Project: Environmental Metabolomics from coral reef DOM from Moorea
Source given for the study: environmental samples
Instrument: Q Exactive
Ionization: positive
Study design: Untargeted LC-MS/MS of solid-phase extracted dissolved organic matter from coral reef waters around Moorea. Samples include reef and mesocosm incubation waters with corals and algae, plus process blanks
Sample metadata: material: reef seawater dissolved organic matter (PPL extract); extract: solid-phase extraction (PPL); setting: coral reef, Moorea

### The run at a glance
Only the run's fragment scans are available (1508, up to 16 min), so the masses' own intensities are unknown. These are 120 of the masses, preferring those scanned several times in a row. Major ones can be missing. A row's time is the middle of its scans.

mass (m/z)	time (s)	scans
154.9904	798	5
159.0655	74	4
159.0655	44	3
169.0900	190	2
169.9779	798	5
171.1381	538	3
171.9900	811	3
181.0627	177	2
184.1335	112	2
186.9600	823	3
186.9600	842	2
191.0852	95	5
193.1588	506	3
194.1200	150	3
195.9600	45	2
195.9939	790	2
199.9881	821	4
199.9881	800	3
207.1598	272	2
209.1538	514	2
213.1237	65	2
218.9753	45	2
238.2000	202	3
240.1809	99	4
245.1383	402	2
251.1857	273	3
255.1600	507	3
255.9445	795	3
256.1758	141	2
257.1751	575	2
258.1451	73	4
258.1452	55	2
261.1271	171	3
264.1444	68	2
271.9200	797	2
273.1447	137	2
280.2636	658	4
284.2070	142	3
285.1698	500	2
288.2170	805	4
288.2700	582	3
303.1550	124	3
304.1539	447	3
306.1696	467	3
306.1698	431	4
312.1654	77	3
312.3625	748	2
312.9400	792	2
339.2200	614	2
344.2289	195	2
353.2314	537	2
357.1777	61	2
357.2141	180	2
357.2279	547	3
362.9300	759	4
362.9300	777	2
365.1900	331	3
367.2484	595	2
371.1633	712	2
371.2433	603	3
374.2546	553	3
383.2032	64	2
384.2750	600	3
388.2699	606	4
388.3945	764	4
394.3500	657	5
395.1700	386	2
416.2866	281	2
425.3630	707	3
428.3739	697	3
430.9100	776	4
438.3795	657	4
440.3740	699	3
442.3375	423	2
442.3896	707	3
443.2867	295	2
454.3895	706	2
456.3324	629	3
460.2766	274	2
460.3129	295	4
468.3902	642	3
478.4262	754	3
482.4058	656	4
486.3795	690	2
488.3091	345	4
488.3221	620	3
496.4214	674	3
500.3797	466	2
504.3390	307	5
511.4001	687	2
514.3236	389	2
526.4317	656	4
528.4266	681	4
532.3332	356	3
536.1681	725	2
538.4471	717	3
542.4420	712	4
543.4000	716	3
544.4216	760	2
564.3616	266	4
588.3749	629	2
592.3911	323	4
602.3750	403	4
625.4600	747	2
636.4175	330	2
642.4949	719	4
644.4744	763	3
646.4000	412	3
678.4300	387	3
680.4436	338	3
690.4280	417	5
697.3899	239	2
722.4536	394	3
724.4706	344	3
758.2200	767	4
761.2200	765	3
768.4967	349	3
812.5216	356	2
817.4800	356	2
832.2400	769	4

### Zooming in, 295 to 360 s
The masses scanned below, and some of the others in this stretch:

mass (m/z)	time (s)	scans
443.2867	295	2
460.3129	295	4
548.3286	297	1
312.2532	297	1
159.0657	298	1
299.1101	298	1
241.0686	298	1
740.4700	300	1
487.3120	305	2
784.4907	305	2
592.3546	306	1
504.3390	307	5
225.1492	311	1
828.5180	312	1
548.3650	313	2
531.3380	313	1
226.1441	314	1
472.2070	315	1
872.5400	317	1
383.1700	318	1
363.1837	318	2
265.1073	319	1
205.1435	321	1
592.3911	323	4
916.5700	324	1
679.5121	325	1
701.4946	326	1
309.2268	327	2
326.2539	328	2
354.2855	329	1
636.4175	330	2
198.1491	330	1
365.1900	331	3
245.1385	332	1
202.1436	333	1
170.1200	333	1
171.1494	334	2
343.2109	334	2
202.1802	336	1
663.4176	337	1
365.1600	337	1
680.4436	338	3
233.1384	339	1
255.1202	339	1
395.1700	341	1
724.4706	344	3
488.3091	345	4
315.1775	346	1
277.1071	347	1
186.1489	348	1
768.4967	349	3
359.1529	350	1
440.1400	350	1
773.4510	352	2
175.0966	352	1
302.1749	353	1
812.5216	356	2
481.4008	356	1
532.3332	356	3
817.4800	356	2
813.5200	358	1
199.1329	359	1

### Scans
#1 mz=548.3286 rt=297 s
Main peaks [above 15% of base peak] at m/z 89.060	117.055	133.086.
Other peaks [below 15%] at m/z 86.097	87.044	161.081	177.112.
Likely COC(=O)COCCOCCOCCOCCOCCOCCOCCOCCOCCOCCO (C23H46O13, [M+NH4]+). Class: Carboxylic acids and derivatives.
Peak formulas, by exact mass: 87.044: C4H7O2+; 89.060: C4H9O2+ from *CCOCCO; 117.055: C5H9O3+; 133.086: C6H13O3+ from *CCOCCOCCO; 161.081: C7H13O4+; 177.112: C8H17O4+ from *CCOCCOCCOCCO
Possible structures for C23H46O13 [M+NH4]+ (probability): COC(=O)COCCOCCOCCOCCOCCOCCOCCOCCOCCOCCO 73%; O=C(O)CCOCCOCCOCCOCCOCCOCCOCCOCCOCCOCCO 4%; something else 23%

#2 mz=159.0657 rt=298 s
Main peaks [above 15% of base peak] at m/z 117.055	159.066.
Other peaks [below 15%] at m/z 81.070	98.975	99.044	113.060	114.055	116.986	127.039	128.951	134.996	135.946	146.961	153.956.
Best ion formula, uncertain: C7H11O4+. Possibly formed in the source.

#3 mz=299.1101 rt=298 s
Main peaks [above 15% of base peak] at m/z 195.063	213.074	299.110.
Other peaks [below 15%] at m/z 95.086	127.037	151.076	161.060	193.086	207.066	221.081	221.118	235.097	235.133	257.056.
Best ion formula, uncertain: C12H20NaO7+.
Peak formulas, by exact mass: 95.086: C7H11+; 127.037: C4H8NaO3+; 151.076: C9H11O2+; 161.060: C10H9O2+; 193.086: C11H13O3+; 195.063: C8H12NaO4+; 207.066: C11H11O4+; 213.074: C8H14NaO5+ (C4H6O2 lost); 221.081: C12H13O4+; 299.110: C12H20NaO7+ (precursor)

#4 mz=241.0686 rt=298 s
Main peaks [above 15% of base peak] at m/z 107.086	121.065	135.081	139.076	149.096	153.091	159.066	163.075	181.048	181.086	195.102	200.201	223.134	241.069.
Ion formula C9H14NaO6+; adduct and structure open. Some main peaks are unassigned, so the spectrum may be mixed.

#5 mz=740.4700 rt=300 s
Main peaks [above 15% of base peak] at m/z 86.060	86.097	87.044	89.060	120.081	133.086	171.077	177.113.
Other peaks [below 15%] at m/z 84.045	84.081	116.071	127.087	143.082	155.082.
Formula candidates: C38H66N3O11+, score 0.70. If C38H66N3O11+: peaks explained: 171.077 C7H11N2O3+, 155.082 C7H11N2O2+, 143.082 C6H11N2O2+, 127.087 C6H11N2O+, 120.081 C8H10N+, 116.071 C5H10NO2+, 87.044 C4H7O2+, 86.097 C5H12N+, 86.060 C4H8NO+, 84.081 C5H10N+, 84.045 C4H6NO+.

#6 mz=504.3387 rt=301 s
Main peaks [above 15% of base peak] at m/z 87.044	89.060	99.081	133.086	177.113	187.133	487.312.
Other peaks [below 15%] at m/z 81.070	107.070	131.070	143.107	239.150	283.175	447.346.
Likely formula C22H46O11 ([M+NH4]+, ion C22H50NO11+). Class: Organooxygen compounds.
Peak formulas, by exact mass: 81.070: C6H9+; 87.044: C4H7O2+; 89.060: C4H9O2+; 99.081: C6H11O+; 107.070: C4H11O3+; 133.086: C6H13O3+; 143.107: C8H15O2+; 177.113: C8H17O4+; 187.133: C10H19O3+; 283.175: C12H27O7+; 487.312: C22H47O11+ (NH3 lost)

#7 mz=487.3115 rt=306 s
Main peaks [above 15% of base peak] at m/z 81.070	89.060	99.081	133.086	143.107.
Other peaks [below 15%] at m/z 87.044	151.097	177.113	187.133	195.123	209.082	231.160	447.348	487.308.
Comes out with scan 6, and the two masses fit one molecule, C22H46O11, as [M+NH4]+ there and [M+H]+ here. That would make the ion C22H47O11+.
Peak formulas, by exact mass: 81.070: C6H9+; 87.044: C4H7O2+; 89.060: C4H9O2+; 99.081: C6H11O+; 133.086: C6H13O3+; 143.107: C8H15O2+; 151.097: C6H15O4+; 177.113: C8H17O4+; 487.308: C22H47O11+ (precursor)

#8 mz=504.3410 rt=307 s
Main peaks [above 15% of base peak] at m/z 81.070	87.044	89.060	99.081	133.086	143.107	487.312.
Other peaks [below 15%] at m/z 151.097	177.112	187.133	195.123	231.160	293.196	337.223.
Likely formula C22H46O11 ([M+NH4]+, ion C22H50NO11+). Class: Organooxygen compounds.
Peak formulas, by exact mass: 81.070: C6H9+; 87.044: C4H7O2+; 89.060: C4H9O2+; 99.081: C6H11O+; 133.086: C6H13O3+; 143.107: C8H15O2+; 151.097: C6H15O4+; 177.112: C8H17O4+; 187.133: C10H19O3+; 195.123: C8H19O5+; 231.160: C12H23O4+; 487.312: C22H47O11+ (NH3 lost)

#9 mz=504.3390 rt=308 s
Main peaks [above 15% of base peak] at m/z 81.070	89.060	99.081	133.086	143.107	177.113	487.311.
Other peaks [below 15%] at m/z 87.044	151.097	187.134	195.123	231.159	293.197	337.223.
Likely formula C22H46O11 ([M+NH4]+, ion C22H50NO11+). Class: Organooxygen compounds.
Peak formulas, by exact mass: 81.070: C6H9+; 87.044: C4H7O2+; 89.060: C4H9O2+; 99.081: C6H11O+; 133.086: C6H13O3+; 143.107: C8H15O2+; 151.097: C6H15O4+; 177.113: C8H17O4+; 187.134: C10H19O3+; 195.123: C8H19O5+; 231.159: C12H23O4+; 487.311: C22H47O11+ (NH3 lost)

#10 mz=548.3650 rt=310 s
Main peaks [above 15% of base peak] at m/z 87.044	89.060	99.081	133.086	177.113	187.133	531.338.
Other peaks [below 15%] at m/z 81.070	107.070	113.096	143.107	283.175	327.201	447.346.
Likely formula C24H50O12 ([M+NH4]+, ion C24H54NO12+). Class: Organooxygen compounds.
Peak formulas, by exact mass: 81.070: C6H9+; 87.044: C4H7O2+; 89.060: C4H9O2+; 99.081: C6H11O+; 107.070: C4H11O3+; 133.086: C6H13O3+; 143.107: C8H15O2+; 177.113: C8H17O4+; 187.133: C10H19O3+; 327.201: C14H31O8+; 531.338: C24H51O12+ (NH3 lost)

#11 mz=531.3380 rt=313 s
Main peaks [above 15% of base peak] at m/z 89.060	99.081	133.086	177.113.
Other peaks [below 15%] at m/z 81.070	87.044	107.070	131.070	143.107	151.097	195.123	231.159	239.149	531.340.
Appears at about the same time as scan 10, and the two masses fit one molecule, C24H50O12, as [M+NH4]+ there and [M+H]+ here. That would make the ion C24H51O12+.
Peak formulas, by exact mass: 81.070: C6H9+; 87.044: C4H7O2+; 89.060: C4H9O2+; 99.081: C6H11O+; 131.070: C6H11O3+; 133.086: C6H13O3+; 143.107: C8H15O2+; 177.113: C8H17O4+; 195.123: C8H19O5+; 239.149: C10H23O6+; 531.340: C24H51O12+ (precursor)

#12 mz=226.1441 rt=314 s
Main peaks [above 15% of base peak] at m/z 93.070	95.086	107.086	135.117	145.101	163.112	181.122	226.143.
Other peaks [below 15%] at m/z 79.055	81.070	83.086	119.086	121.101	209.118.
Ion formula C12H20NO3+; adduct and structure open.
Peak formulas, by exact mass: 79.055: C6H7+; 81.070: C6H9+; 83.086: C6H11+; 93.070: C7H9+; 95.086: C7H11+; 107.086: C8H11+; 119.086: C9H11+; 121.101: C9H13+; 135.117: C10H15+ (C2H5NO3 lost); 145.101: C11H13+; 163.112: C11H15O+ (CH5NO2 lost); 181.122: C11H17O2+ (CH3NO lost); 209.118: C12H17O3+ (NH3 lost); 226.143: C12H20NO3+ (precursor)

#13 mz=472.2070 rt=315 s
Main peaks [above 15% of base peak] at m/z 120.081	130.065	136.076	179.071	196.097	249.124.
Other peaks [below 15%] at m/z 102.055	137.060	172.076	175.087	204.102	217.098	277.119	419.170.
By mass alone: 137.060 C8H9O2+, 136.076 C8H10NO+, 130.065 C9H8N+, 120.081 C8H10N+, 102.055 C4H8NO2+.

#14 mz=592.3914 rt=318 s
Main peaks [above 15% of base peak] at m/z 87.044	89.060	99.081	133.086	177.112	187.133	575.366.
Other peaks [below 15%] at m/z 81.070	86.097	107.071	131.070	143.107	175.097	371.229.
Likely formula C26H54O13 ([M+NH4]+, ion C26H58NO13+). Class: Organooxygen compounds.
Peak formulas, by exact mass: 81.070: C6H9+; 87.044: C4H7O2+; 89.060: C4H9O2+; 99.081: C6H11O+; 107.071: C4H11O3+; 131.070: C6H11O3+; 133.086: C6H13O3+; 143.107: C8H15O2+; 177.112: C8H17O4+; 187.133: C10H19O3+; 371.229: C16H35O9+; 575.366: C26H55O13+ (NH3 lost)

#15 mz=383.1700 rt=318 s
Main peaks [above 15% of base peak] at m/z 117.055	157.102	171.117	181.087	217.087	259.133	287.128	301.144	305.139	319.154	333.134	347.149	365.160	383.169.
Best ion formula, uncertain: C19H27O8+.
Peak formulas, by exact mass: 117.055: C5H9O3+; 157.102: C12H13+; 171.117: C13H15+; 181.087: C10H13O3+; 217.087: C13H13O3+; 259.133: C16H19O3+; 287.128: C17H19O4+; 301.144: C18H21O4+; 305.139: C17H21O5+ (C2H6O3 lost); 319.154: C18H23O5+ (CH2O2 + H2O lost); 333.134: C18H21O6+; 347.149: C19H23O6+ (2 H2O lost); 365.160: C19H25O7+ (H2O lost); 383.169: C19H27O8+ (precursor)

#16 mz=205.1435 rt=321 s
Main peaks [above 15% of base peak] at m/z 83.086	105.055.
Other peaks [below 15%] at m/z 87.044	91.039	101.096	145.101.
Likely formula C10H20O4 ([M+H]+, ion C10H21O4+).
Peak formulas, by exact mass: 83.086: C6H11+; 87.044: C4H7O2+; 91.039: C3H7O3+; 101.096: C6H13O+; 105.055: C4H9O3+
Possible structures for C10H20O4 [M+H]+ (probability): COCCC(=O)OCCCCCCO (in silico) 8%; CC(O)CC(=O)OCCCCCCO (in silico) 3%; something else 89%

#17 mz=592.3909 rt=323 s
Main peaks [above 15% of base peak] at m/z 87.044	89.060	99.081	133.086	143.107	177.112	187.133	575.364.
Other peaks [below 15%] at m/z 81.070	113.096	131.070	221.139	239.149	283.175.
Likely formula C26H54O13 ([M+NH4]+, ion C26H58NO13+). Class: Organooxygen compounds.
Peak formulas, by exact mass: 81.070: C6H9+; 87.044: C4H7O2+; 89.060: C4H9O2+; 99.081: C6H11O+; 133.086: C6H13O3+; 143.107: C8H15O2+; 177.112: C8H17O4+; 187.133: C10H19O3+; 239.149: C10H23O6+; 283.175: C12H27O7+; 575.364: C26H55O13+ (NH3 lost)

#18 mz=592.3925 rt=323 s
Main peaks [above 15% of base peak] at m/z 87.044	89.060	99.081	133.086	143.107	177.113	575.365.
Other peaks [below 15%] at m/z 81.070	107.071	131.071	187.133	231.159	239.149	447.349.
Likely formula C26H54O13 ([M+NH4]+, ion C26H58NO13+). Class: Organooxygen compounds.
Peak formulas, by exact mass: 81.070: C6H9+; 87.044: C4H7O2+; 89.060: C4H9O2+; 99.081: C6H11O+; 133.086: C6H13O3+; 143.107: C8H15O2+; 177.113: C8H17O4+; 187.133: C10H19O3+; 239.149: C10H23O6+; 575.365: C26H55O13+ (NH3 lost)

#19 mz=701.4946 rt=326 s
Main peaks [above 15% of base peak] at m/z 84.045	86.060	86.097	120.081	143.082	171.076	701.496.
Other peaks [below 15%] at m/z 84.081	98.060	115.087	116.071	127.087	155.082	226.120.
Best ion formula, uncertain: C36H66N6NaO6+. This ion alone may not settle the call.
Peak formulas, by exact mass: 84.045: C4H6NO+; 84.081: C5H10N+; 86.060: C4H8NO+; 86.097: C5H12N+; 98.060: C5H8NO+; 115.087: C5H11N2O+; 116.071: C5H10NO2+; 120.081: C8H10N+; 127.087: C6H11N2O+; 143.082: C6H11N2O2+; 155.082: C7H11N2O2+; 171.076: C7H11N2O3+; 701.496: C36H66N6NaO6+ (precursor)

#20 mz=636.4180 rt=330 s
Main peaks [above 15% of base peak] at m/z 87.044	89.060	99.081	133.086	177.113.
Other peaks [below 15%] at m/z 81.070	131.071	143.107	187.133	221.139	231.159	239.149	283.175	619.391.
Likely formula C28H58O14 ([M+NH4]+, ion C28H62NO14+).
Peak formulas, by exact mass: 81.070: C6H9+; 87.044: C4H7O2+; 89.060: C4H9O2+; 99.081: C6H11O+; 131.071: C6H11O3+; 133.086: C6H13O3+; 143.107: C8H15O2+; 177.113: C8H17O4+; 187.133: C10H19O3+; 239.149: C10H23O6+; 283.175: C12H27O7+; 619.391: C28H59O14+ (NH3 lost)

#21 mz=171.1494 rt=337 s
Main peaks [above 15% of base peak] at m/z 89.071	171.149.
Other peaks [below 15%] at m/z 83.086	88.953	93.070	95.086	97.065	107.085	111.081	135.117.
Likely formula C9H18N2O ([M+H]+, ion C9H19N2O+).
Peak formulas, by exact mass: 83.086: C6H11+ (C3H8N2O lost); 89.071: C3H9N2O+ (C6H10 lost); 97.065: C6H9O+ (C3H10N2 lost); 171.149: C9H19N2O+ (precursor)
Possible structures for C9H18N2O [M+H]+ (probability): 2-amino-N-cyclohexylpropanamide, CC(N)C(=O)NC1CCCCC1 8%; 2-(methylamino)-N-(1-methylcyclopentyl)acetamide, CNCC(=O)NC1(C)CCCC1 4%; 1-Cyclohexyl-3-ethylurea, CCNC(=O)NC1CCCCC1 4%; something else 84%

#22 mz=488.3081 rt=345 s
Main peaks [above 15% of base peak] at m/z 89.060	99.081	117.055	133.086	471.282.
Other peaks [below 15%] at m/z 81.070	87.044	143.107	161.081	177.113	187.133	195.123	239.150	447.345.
Likely formula C21H42O11 ([M+NH4]+, ion C21H46NO11+).
Peak formulas, by exact mass: 81.070: C6H9+; 87.044: C4H7O2+; 89.060: C4H9O2+; 99.081: C6H11O+; 117.055: C5H9O3+; 133.086: C6H13O3+; 143.107: C8H15O2+; 177.113: C8H17O4+; 187.133: C10H19O3+; 239.150: C10H23O6+; 471.282: C21H43O11+ (NH3 lost)

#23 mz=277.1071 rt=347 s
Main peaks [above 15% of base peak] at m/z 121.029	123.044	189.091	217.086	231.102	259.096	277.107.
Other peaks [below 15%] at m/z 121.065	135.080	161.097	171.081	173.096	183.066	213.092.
Likely formula C15H16O5 ([M+H]+, ion C15H17O5+).
Peak formulas, by exact mass: 121.029: C7H5O2+; 121.065: C8H9O+; 123.044: C7H7O2+; 135.080: C9H11O+; 161.097: C11H13O+; 171.081: C12H11O+; 173.096: C12H13O+; 183.066: C9H11O4+ (C6H6O lost); 189.091: C12H13O2+ (C3H4O3 lost); 213.092: C14H13O2+ (CH2O2 + H2O lost); 217.086: C13H13O3+ (C2H4O2 lost); 231.102: C14H15O3+ (CH2O2 lost); 277.107: C15H17O5+ (precursor)

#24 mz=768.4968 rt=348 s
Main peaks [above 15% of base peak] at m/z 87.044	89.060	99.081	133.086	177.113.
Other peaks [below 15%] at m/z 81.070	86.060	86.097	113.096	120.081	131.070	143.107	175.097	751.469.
Likely formula C34H70O17 ([M+NH4]+, ion C34H74NO17+). Class: Organooxygen compounds.
Peak formulas, by exact mass: 87.044: C4H7O2+; 89.060: C4H9O2+; 99.081: C6H11O+; 131.070: C6H11O3+; 133.086: C6H13O3+; 143.107: C8H15O2+; 177.113: C8H17O4+; 751.469: C34H71O17+ (NH3 lost)
Possible structures for C34H70O17 [M+NH4]+ (probability): CCC(CO)(COCCOCCOCCOCCOCCOCCOCCO)COCCOCCOCCOCCOCCOCCOCCO (in silico) 7%; CCC(COCCOCCOCCOCCO)(COCCOCCOCCOCCOCCO)COCCOCCOCCOCCOCCO (in silico) 4%; something else 89%

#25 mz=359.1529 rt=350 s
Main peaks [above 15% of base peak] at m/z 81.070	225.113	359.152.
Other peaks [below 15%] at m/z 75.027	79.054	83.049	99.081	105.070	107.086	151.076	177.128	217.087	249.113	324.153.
Level 4: C17H27O6S+.
Peak formulas, by exact mass: 75.027: C3H7S+; 79.054: C6H7+; 81.070: C6H9+; 83.049: C5H7O+; 99.081: C6H11O+; 105.070: C8H9+; 107.086: C8H11+; 151.076: C9H11O2+; 177.128: C12H17O+; 225.113: C12H17O4+; 359.152: C17H27O6S+ (precursor)

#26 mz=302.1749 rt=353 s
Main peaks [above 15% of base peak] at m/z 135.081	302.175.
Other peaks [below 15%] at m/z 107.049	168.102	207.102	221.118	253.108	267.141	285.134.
Ion formula C18H24NO3+; adduct and structure open. Class: Benzene and substituted derivatives.
Peak formulas, by exact mass: 107.049: C7H7O+; 135.081: C9H11O+; 302.175: C18H24NO3+ (precursor)

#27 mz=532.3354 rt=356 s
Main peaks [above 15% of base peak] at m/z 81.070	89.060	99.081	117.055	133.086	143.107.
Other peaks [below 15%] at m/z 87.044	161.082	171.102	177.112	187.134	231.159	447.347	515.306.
Likely formula C23H46O12 ([M+NH4]+, ion C23H50NO12+).
Peak formulas, by exact mass: 81.070: C6H9+; 87.044: C4H7O2+; 89.060: C4H9O2+; 99.081: C6H11O+; 117.055: C5H9O3+; 133.086: C6H13O3+; 143.107: C8H15O2+; 161.082: C7H13O4+; 171.102: C9H15O3+; 177.112: C8H17O4+; 187.134: C10H19O3+; 231.159: C12H23O4+; 515.306: C23H47O12+ (NH3 lost)

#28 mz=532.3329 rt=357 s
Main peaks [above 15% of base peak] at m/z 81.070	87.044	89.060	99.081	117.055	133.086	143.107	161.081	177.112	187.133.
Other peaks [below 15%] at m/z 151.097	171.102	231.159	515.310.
Likely formula C23H46O12 ([M+NH4]+, ion C23H50NO12+).
Peak formulas, by exact mass: 81.070: C6H9+; 87.044: C4H7O2+; 89.060: C4H9O2+; 99.081: C6H11O+; 117.055: C5H9O3+; 133.086: C6H13O3+; 143.107: C8H15O2+; 161.081: C7H13O4+; 177.112: C8H17O4+; 187.133: C10H19O3+; 231.159: C12H23O4+

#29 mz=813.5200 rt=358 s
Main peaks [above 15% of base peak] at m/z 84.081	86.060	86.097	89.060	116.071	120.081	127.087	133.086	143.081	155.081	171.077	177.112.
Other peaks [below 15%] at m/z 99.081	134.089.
By mass alone: 171.077 C7H11N2O3+, 155.081 C7H11N2O2+, 143.081 C6H11N2O2+, 133.086 C6H13O3+, 127.087 C6H11N2O+, 120.081 C8H10N+, 116.071 C5H10NO2+, 99.081 C6H11O+, 89.060 C4H9O2+, 86.097 C5H12N+, 86.060 C4H8NO+, 84.081 C5H10N+.

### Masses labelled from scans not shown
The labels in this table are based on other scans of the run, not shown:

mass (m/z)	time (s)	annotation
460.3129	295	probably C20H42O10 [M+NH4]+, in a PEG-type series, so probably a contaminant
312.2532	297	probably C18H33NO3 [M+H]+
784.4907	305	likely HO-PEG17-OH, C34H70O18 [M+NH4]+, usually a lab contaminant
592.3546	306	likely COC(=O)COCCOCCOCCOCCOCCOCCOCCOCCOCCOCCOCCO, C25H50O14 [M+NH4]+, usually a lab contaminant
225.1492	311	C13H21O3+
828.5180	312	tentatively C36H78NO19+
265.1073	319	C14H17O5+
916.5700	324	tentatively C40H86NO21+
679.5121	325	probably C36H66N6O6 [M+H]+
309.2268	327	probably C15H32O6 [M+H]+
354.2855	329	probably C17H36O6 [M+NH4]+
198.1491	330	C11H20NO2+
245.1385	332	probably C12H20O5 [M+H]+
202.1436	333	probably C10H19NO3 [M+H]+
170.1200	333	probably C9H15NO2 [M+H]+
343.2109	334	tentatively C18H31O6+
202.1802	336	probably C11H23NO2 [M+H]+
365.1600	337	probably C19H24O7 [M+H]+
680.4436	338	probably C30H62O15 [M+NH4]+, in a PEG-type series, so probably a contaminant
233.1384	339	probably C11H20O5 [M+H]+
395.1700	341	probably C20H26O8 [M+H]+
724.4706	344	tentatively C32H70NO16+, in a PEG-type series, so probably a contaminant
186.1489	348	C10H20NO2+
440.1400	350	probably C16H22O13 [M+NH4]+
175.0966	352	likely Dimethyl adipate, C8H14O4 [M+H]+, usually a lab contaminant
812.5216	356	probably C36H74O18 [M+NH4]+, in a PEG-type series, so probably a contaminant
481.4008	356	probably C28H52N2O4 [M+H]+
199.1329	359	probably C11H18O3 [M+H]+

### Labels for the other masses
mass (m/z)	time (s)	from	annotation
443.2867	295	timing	probably [M+H]+ of the molecule that gives 460.3129 (C20H42O10), in a PEG-type series, so probably a contaminant
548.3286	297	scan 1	likely COC(=O)COCCOCCOCCOCCOCCOCCOCCOCCOCCOCCO, C23H46O13 [M+NH4]+, usually a lab contaminant
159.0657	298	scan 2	tentatively C7H11O4+
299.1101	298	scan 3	tentatively C12H20NaO7+
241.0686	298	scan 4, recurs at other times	probably C9H14NaO6+ (the spectrum may be mixed) (perhaps background, or a peak's tail)
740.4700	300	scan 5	unknown
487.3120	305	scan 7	probably C22H46O11 [M+H]+, in a PEG-type series, so probably a contaminant
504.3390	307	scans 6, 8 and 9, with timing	probably [M+NH4]+ of the molecule that gives 487.3120 (C22H46O11), in a PEG-type series, so probably a contaminant
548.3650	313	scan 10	probably C24H50O12 [M+NH4]+, in a PEG-type series, so probably a contaminant
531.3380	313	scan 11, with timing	probably [M+H]+ of the molecule that gives 548.3650 (C24H50O12), in a PEG-type series, so probably a contaminant
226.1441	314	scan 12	C12H20NO3+
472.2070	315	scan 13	unknown
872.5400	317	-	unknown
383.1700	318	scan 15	tentatively C19H27O8+
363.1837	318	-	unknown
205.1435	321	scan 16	probably C10H20O4 [M+H]+
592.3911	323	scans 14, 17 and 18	probably C26H54O13 [M+NH4]+, in a PEG-type series, so probably a contaminant
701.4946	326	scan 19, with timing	probably [M+Na]+ of the molecule that gives 679.5121 (C36H66N6O6)
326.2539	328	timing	probably [M+NH4]+ of the molecule that gives 309.2268 (C15H32O6)
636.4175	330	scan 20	probably C28H58O14 [M+NH4]+, in a PEG-type series, so probably a contaminant
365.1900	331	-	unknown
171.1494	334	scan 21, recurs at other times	probably C9H18N2O [M+H]+ (perhaps background, or a peak's tail)
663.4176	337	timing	probably [M+H]+ of the molecule that gives 680.4436 (C30H62O15), in a PEG-type series, so probably a contaminant
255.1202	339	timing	probably [M+Na]+ of the molecule that gives 233.1384 (C11H20O5)
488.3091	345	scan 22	probably C21H42O11 [M+NH4]+
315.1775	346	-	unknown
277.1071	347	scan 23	probably C15H16O5 [M+H]+
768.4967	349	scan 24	probably C34H70O17 [M+NH4]+, in a PEG-type series, so probably a contaminant
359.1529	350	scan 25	C17H27O6S+
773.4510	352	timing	probably [M+Na]+ of the molecule that gives 768.4967 (C34H70O17), in a PEG-type series, so probably a contaminant
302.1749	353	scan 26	C18H24NO3+
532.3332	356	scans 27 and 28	probably C23H46O12 [M+NH4]+
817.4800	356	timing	probably [M+Na]+ of the molecule that gives 812.5216 (C36H74O18), in a PEG-type series, so probably a contaminant
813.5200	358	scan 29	unknown

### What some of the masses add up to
- At 295 s, 2 masses probably come from one molecule, C20H42O10, in a PEG-type series, so probably a contaminant: 460.3129 [M+NH4]+ and 443.2867 [M+H]+.
- At 305 s, 2 masses probably come from one molecule, C22H46O11, in a PEG-type series, so probably a contaminant: 487.3120 [M+H]+ and 504.3390 [M+NH4]+.
- At 313 s, 2 masses probably come from one molecule, C24H50O12, in a PEG-type series, so probably a contaminant: 548.3650 [M+NH4]+ and 531.3380 [M+H]+.
- At 325 s, 2 masses probably come from one molecule, C36H66N6O6: 679.5121 [M+H]+ and 701.4946 [M+Na]+.
- At 327 s, 2 masses probably come from one molecule, C15H32O6: 309.2268 [M+H]+ and 326.2539 [M+NH4]+.
- At 338 s, 2 masses probably come from one molecule, C30H62O15, in a PEG-type series, so probably a contaminant: 680.4436 [M+NH4]+ and 663.4176 [M+H]+.
- At 339 s, 2 masses probably come from one molecule, C11H20O5: 233.1384 [M+H]+ and 255.1202 [M+Na]+.
- At 349 s, 2 masses probably come from one molecule, C34H70O17, in a PEG-type series, so probably a contaminant: 768.4967 [M+NH4]+ and 773.4510 [M+Na]+.
- At 356 s, 2 masses probably come from one molecule, C36H74O18, in a PEG-type series, so probably a contaminant: 812.5216 [M+NH4]+ and 817.4800 [M+Na]+.